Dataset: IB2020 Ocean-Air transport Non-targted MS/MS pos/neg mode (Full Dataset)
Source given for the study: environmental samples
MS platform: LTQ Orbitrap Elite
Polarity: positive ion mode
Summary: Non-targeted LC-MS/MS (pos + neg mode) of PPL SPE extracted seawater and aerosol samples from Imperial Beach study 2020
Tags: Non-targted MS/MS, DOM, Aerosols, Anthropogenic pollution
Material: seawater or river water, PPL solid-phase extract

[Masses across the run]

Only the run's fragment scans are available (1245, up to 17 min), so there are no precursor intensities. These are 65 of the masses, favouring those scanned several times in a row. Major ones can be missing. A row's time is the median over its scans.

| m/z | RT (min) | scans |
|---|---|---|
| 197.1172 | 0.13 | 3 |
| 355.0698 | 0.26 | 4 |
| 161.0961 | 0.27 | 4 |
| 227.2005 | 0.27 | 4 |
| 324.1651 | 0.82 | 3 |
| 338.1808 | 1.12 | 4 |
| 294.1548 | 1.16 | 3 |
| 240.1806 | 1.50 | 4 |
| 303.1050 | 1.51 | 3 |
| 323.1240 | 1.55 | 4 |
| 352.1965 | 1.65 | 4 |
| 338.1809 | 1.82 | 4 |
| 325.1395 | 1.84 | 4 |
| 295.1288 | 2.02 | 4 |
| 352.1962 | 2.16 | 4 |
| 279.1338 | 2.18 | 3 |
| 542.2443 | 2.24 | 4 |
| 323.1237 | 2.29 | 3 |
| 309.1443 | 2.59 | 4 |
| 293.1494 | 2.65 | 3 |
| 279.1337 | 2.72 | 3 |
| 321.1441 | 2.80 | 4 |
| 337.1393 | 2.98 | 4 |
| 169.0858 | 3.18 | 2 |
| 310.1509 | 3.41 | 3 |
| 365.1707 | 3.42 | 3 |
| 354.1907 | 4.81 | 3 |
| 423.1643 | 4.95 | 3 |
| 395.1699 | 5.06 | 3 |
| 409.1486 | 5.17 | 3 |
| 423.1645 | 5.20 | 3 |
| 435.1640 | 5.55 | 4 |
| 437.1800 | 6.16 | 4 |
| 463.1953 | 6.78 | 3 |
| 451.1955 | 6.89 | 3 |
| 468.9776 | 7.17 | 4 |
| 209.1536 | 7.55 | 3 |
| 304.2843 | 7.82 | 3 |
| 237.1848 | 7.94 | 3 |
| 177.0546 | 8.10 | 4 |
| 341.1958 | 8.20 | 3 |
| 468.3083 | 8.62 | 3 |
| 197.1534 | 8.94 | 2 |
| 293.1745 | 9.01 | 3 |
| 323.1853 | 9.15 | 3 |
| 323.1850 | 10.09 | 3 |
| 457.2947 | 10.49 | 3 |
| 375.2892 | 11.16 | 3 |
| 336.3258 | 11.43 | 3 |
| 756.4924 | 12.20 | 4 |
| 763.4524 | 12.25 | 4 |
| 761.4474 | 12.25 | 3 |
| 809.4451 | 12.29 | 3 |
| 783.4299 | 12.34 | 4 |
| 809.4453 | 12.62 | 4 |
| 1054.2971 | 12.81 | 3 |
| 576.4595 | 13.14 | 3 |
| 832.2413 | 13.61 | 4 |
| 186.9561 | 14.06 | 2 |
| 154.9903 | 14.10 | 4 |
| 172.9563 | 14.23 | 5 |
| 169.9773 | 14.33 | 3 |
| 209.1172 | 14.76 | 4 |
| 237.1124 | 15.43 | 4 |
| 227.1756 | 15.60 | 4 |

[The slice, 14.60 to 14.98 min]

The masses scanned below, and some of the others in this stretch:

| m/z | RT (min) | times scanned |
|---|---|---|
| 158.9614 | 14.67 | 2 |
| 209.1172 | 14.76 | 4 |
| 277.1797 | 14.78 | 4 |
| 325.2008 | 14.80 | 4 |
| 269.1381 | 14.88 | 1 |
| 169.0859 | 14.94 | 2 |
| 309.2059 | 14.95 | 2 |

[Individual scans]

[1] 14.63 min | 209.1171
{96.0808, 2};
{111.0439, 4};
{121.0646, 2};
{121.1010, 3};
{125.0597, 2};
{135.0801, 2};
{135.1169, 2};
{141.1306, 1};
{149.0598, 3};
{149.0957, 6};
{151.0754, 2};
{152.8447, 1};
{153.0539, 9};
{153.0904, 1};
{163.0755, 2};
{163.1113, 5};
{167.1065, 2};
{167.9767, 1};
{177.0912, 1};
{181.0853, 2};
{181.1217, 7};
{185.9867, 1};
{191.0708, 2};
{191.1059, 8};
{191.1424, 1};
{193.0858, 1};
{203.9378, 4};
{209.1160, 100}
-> The ion is C12H17O3+. Confidence 1.00.
Assigned peaks: 111.0439 = C6H7O2+ (loss of C6H10O); 121.0646 = C8H9O+ (loss of C4H8O2); 121.1010 = C9H13+ (loss of C3H4O3); 125.0597 = C7H9O2+ (loss of C5H8O); 135.0801 = C9H11O+ (loss of C3H6O2); 135.1169 = C10H15+ (loss of C2H2O3); 149.0598 = C9H9O2+ (loss of C3H8O); 149.0957 = C10H13O+ (loss of C2H4O2); 151.0754 = C9H11O2+ (loss of C3H6O); 153.0539 = C8H9O3+ (loss of C4H8); 153.0904 = C9H13O2+ (loss of C3H4O); 163.0755 = C10H11O2+ (loss of C2H6O); 163.1113 = C11H15O+ (loss of CH2O2); 167.1065 = C10H15O2+ (loss of C2H2O); 177.0912 = C11H13O2+ (loss of CH4O); 181.0853 = C10H13O3+ (loss of C2H4); 181.1217 = C11H17O2+ (loss of CO); 191.1059 = C12H15O2+ (loss of H2O); 193.0858 = C11H13O3+ (loss of CH4); 209.1160 = C12H17O3+ (precursor)

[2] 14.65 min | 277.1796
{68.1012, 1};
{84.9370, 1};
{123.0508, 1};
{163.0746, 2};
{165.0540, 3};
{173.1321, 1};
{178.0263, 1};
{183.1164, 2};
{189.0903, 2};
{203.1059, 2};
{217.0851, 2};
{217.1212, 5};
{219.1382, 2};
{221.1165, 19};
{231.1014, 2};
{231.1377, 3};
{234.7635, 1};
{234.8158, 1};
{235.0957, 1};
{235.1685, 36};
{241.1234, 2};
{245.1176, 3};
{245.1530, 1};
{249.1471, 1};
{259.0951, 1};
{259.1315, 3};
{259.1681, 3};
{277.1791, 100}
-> The ion is C17H25O3+. Confidence 0.99.
Assigned peaks: 163.0746 = C10H11O2+; 165.0540 = C9H9O3+; 183.1164 = C14H15+; 189.0903 = C12H13O2+ (loss of C5H12O); 203.1059 = C13H15O2+ (loss of C4H10O); 217.1212 = C14H17O2+ (loss of C3H8O); 221.1165 = C13H17O3+ (loss of C4H8); 231.1377 = C15H19O2+ (loss of C2H6O); 235.1685 = C15H23O2+ (loss of C2H2O); 259.1681 = C17H23O2+ (loss of H2O); 277.1791 = C17H25O3+ (precursor)
Possible structures for C17H24O3 [M+H]+ (probability): (2,6-ditert-butyl-4-formylphenyl) acetate, CC(=O)Oc1c(C(C)(C)C)cc(C=O)cc1C(C)(C)C 0.09; 1-(3,5-ditert-butyl-4-hydroxyphenyl)propane-1,2-dione, CC(=O)C(=O)c1cc(C(C)(C)C)c(O)c(C(C)(C)C)c1 0.06; (2,4-ditert-butyl-6-formylphenyl) acetate, CC(=O)Oc1c(C=O)cc(C(C)(C)C)cc1C(C)(C)C 0.04; 3,5-Di-tert-butyl-4-hydroxycinnamic acid, (E)-, CC(C)(C)c1cc(C=CC(=O)O)cc(C(C)(C)C)c1O 0.04; something else 0.77

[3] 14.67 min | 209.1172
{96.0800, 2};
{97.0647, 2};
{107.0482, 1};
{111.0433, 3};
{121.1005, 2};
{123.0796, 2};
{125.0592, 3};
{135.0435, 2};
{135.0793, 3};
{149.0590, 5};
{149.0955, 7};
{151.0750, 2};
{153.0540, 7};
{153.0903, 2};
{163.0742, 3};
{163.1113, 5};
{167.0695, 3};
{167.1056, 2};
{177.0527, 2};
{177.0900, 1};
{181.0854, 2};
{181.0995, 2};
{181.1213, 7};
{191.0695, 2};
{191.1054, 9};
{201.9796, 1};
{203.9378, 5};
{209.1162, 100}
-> The ion is C12H17O3+. Confidence 1.00.
Assigned peaks: 97.0647 = C6H9O+; 107.0482 = C7H7O+; 111.0433 = C6H7O2+ (loss of C6H10O); 121.1005 = C9H13+ (loss of C3H4O3); 123.0796 = C8H11O+ (loss of C4H6O2); 125.0592 = C7H9O2+ (loss of C5H8O); 135.0435 = C8H7O2+ (loss of C4H10O); 135.0793 = C9H11O+ (loss of C3H6O2); 149.0590 = C9H9O2+ (loss of C3H8O); 149.0955 = C10H13O+ (loss of C2H4O2); 151.0750 = C9H11O2+ (loss of C3H6O); 153.0540 = C8H9O3+ (loss of C4H8); 153.0903 = C9H13O2+ (loss of C3H4O); 163.0742 = C10H11O2+ (loss of C2H6O); 163.1113 = C11H15O+ (loss of CH2O2); 167.0695 = C9H11O3+ (loss of C3H6); 167.1056 = C10H15O2+ (loss of C2H2O); 177.0900 = C11H13O2+ (loss of CH4O); 181.0854 = C10H13O3+ (loss of C2H4); 181.1213 = C11H17O2+ (loss of CO); 191.1054 = C12H15O2+ (loss of H2O); 209.1162 = C12H17O3+ (precursor)

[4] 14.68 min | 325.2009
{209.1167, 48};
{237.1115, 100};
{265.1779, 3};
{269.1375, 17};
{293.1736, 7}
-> Tentative composition C18H29O5+. Confidence 0.84.
Assigned peaks: 209.1167 = C12H17O3+; 237.1115 = C13H17O4+ (loss of C5H12O); 269.1375 = C14H21O5+ (loss of C4H8); 293.1736 = C17H25O4+ (loss of CH4O)

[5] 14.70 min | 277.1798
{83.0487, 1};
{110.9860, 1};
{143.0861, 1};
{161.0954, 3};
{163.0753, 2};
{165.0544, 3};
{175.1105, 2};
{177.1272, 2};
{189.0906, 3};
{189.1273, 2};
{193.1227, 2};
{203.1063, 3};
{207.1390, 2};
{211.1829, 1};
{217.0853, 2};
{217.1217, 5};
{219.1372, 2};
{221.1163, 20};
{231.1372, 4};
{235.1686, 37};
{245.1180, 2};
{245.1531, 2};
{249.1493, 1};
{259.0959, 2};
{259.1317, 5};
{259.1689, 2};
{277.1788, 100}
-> The ion is C17H25O3+. Confidence 0.99.
Assigned peaks: 161.0954 = C11H13O+; 163.0753 = C10H11O2+; 165.0544 = C9H9O3+; 175.1105 = C12H15O+; 177.1272 = C12H17O+; 189.0906 = C12H13O2+ (loss of C5H12O); 189.1273 = C13H17O+ (loss of C4H8O2); 203.1063 = C13H15O2+ (loss of C4H10O); 217.1217 = C14H17O2+ (loss of C3H8O); 219.1372 = C14H19O2+ (loss of C3H6O); 221.1163 = C13H17O3+ (loss of C4H8); 231.1372 = C15H19O2+ (loss of C2H6O); 235.1686 = C15H23O2+ (loss of C2H2O); 245.1531 = C16H21O2+ (loss of CH4O); 259.1689 = C17H23O2+ (loss of H2O); 277.1788 = C17H25O3+ (precursor)

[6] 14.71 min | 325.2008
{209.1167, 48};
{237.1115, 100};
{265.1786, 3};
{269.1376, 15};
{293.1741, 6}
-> Likely formula C18H28O5 ([M+H]+, ion C18H29O5+). Confidence 0.83.
Assigned peaks: 209.1167 = C12H17O3+; 237.1115 = C13H17O4+ (loss of C5H12O); 269.1376 = C14H21O5+ (loss of C4H8); 293.1741 = C17H25O4+ (loss of CH4O)

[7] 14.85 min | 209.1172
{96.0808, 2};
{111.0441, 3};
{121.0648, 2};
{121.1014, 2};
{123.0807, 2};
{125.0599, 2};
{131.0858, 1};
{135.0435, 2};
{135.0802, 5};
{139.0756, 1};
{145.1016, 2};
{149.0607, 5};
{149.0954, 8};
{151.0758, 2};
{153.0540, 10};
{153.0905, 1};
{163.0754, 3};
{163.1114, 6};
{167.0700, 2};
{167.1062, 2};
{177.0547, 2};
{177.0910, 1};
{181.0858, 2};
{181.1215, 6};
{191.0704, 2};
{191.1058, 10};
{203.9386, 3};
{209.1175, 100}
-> The ion is C12H17O3+. Confidence 1.00.
Assigned peaks: 111.0441 = C6H7O2+ (loss of C6H10O); 121.0648 = C8H9O+ (loss of C4H8O2); 121.1014 = C9H13+ (loss of C3H4O3); 123.0807 = C8H11O+ (loss of C4H6O2); 125.0599 = C7H9O2+ (loss of C5H8O); 131.0858 = C10H11+ (loss of C2H6O3); 135.0435 = C8H7O2+ (loss of C4H10O); 135.0802 = C9H11O+ (loss of C3H6O2); 139.0756 = C8H11O2+ (loss of C4H6O); 149.0954 = C10H13O+ (loss of C2H4O2); 153.0540 = C8H9O3+ (loss of C4H8); 153.0905 = C9H13O2+ (loss of C3H4O); 163.0754 = C10H11O2+ (loss of C2H6O); 163.1114 = C11H15O+ (loss of CH2O2); 167.0700 = C9H11O3+ (loss of C3H6); 167.1062 = C10H15O2+ (loss of C2H2O); 177.0910 = C11H13O2+ (loss of CH4O); 181.0858 = C10H13O3+ (loss of C2H4); 181.1215 = C11H17O2+ (loss of CO); 191.1058 = C12H15O2+ (loss of H2O); 209.1175 = C12H17O3+ (precursor)

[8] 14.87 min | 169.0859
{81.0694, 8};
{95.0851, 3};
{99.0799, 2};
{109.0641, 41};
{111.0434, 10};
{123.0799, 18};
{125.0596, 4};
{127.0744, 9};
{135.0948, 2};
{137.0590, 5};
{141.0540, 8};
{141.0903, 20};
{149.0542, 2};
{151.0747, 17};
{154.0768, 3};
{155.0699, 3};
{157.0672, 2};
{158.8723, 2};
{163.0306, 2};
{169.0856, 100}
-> Likely formula C9H12O3 ([M+H]+, ion C9H13O3+). Confidence 0.84.
Assigned peaks: 81.0694 = C6H9+ (loss of C3H4O3); 95.0851 = C7H11+ (loss of C2H2O3); 99.0799 = C6H11O+ (loss of C3H2O2); 109.0641 = C7H9O+ (loss of C2H4O2); 111.0434 = C6H7O2+ (loss of C3H6O); 123.0799 = C8H11O+ (loss of CH2O2); 125.0596 = C7H9O2+ (loss of C2H4O); 127.0744 = C7H11O2+ (loss of C2H2O); 137.0590 = C8H9O2+ (loss of CH4O); 141.0540 = C7H9O3+ (loss of C2H4); 141.0903 = C8H13O2+ (loss of CO); 151.0747 = C9H11O2+ (loss of H2O); 155.0699 = C8H11O3+ (loss of CH2); 169.0856 = C9H13O3+ (precursor)
Possible structures for C9H12O3 [M+H]+ (probability): 3-methyl-2-(3-oxobutyl)-2H-furan-5-one, CC(=O)CCC1OC(=O)C=C1C 0.11; 3,5-dimethyl-5-(2-oxopropyl)furan-2-one, CC(=O)CC1(C)C=C(C)C(=O)O1 0.04; 8-oxaspiro[4.5]decane-7,9-dione, O=C1CC2(CCCC2)CC(=O)O1 0.03; something else 0.82

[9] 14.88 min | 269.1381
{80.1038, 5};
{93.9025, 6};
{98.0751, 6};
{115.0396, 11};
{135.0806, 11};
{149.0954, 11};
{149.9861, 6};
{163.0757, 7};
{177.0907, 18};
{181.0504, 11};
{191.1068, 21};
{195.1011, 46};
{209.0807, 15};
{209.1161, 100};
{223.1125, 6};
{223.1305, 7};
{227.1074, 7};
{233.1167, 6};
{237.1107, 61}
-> Likely formula C14H20O5 ([M+H]+, ion C14H21O5+). Confidence 0.92.
Assigned peaks: 135.0806 = C9H11O+; 149.0954 = C10H13O+; 163.0757 = C10H11O2+; 177.0907 = C11H13O2+ (loss of C3H8O3); 191.1068 = C12H15O2+ (loss of C2H6O3); 195.1011 = C11H15O3+ (loss of C3H6O2); 209.0807 = C11H13O4+ (loss of C3H8O); 209.1161 = C12H17O3+ (loss of C2H4O2); 233.1167 = C14H17O3+ (loss of 2 H2O); 237.1107 = C13H17O4+ (loss of CH4O)
Possible structures for C14H20O5 [M+H]+ (probability): COC(=O)CC=CCC1C(=O)CCC1CC(=O)OC 0.12; COC(=O)CCC1CC(C)(C)C=C(C(=O)OC)C1=O 0.05; something else 0.83

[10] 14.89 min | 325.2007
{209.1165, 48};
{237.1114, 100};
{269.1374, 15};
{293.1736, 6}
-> Tentative composition C18H29O5+. Confidence 0.84.
Assigned peaks: 209.1165 = C12H17O3+; 237.1114 = C13H17O4+ (loss of C5H12O); 269.1374 = C14H21O5+ (loss of C4H8); 293.1736 = C17H25O4+ (loss of CH4O)

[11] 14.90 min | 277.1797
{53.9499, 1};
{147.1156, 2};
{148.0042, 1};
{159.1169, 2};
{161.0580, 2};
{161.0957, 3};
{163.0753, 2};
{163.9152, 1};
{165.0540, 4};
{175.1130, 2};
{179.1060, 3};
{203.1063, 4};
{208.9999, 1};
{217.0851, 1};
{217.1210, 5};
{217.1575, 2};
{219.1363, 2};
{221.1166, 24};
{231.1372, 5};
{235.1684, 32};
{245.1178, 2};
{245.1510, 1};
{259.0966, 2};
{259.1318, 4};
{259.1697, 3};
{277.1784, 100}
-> The ion is C17H25O3+. Confidence 0.99.
Assigned peaks: 147.1156 = C11H15+; 159.1169 = C12H15+; 161.0957 = C11H13O+; 163.0753 = C10H11O2+; 165.0540 = C9H9O3+; 179.1060 = C11H15O2+ (loss of C6H10O); 203.1063 = C13H15O2+ (loss of C4H10O); 217.1210 = C14H17O2+ (loss of C3H8O); 217.1575 = C15H21O+ (loss of C2H4O2); 219.1363 = C14H19O2+ (loss of C3H6O); 221.1166 = C13H17O3+ (loss of C4H8); 231.1372 = C15H19O2+ (loss of C2H6O); 235.1684 = C15H23O2+ (loss of C2H2O); 277.1784 = C17H25O3+ (precursor)
Possible structures for C17H24O3 [M+H]+ (probability): (2,6-ditert-butyl-4-formylphenyl) acetate, CC(=O)Oc1c(C(C)(C)C)cc(C=O)cc1C(C)(C)C 0.09; 1-(3,5-ditert-butyl-4-hydroxyphenyl)propane-1,2-dione, CC(=O)C(=O)c1cc(C(C)(C)C)c(O)c(C(C)(C)C)c1 0.06; (2,4-ditert-butyl-6-formylphenyl) acetate, CC(=O)Oc1c(C=O)cc(C(C)(C)C)cc1C(C)(C)C 0.04; 3,5-Di-tert-butyl-4-hydroxycinnamic acid, (E)-, CC(C)(C)c1cc(C=CC(=O)O)cc(C(C)(C)C)c1O 0.04; something else 0.77

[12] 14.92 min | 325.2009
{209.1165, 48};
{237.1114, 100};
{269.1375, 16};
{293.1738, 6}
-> Tentative composition C18H29O5+. Confidence 0.84.
Assigned peaks: 209.1165 = C12H17O3+; 237.1114 = C13H17O4+ (loss of C5H12O); 269.1375 = C14H21O5+ (loss of C4H8); 293.1738 = C17H25O4+ (loss of CH4O)

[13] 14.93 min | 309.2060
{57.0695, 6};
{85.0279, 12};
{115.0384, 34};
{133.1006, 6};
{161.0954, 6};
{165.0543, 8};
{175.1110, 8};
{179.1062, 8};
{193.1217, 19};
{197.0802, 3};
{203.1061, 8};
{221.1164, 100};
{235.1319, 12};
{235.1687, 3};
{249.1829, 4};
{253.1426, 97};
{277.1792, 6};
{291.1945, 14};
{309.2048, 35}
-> The ion is C18H29O4+. Confidence 0.99.
Assigned peaks: 57.0695 = C4H9+; 85.0279 = C4H5O2+; 115.0384 = C5H7O3+; 133.1006 = C10H13+; 161.0954 = C11H13O+; 165.0543 = C9H9O3+; 175.1110 = C12H15O+; 179.1062 = C11H15O2+; 193.1217 = C12H17O2+; 221.1164 = C13H17O3+ (loss of C5H12O); 235.1319 = C14H19O3+ (loss of C4H10O); 253.1426 = C14H21O4+ (loss of C4H8); 277.1792 = C17H25O3+ (loss of CH4O); 291.1945 = C18H27O3+ (loss of H2O); 309.2048 = C18H29O4+ (precursor)

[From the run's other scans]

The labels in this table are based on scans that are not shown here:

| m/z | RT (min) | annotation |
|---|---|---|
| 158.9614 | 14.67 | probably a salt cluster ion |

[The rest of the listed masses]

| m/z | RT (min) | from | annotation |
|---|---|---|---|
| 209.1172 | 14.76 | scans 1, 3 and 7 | C12H17O3+ |
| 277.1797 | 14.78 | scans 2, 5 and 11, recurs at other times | C17H25O3+ (perhaps background, or a peak's tail) |
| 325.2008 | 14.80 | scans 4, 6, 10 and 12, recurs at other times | probably C18H28O5 [M+H]+ (perhaps background, or a peak's tail) |
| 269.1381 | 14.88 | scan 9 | probably C14H20O5 [M+H]+ |
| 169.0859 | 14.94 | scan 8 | probably C9H12O3 [M+H]+ |
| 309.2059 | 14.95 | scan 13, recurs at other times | C18H29O4+ (perhaps background, or a peak's tail) |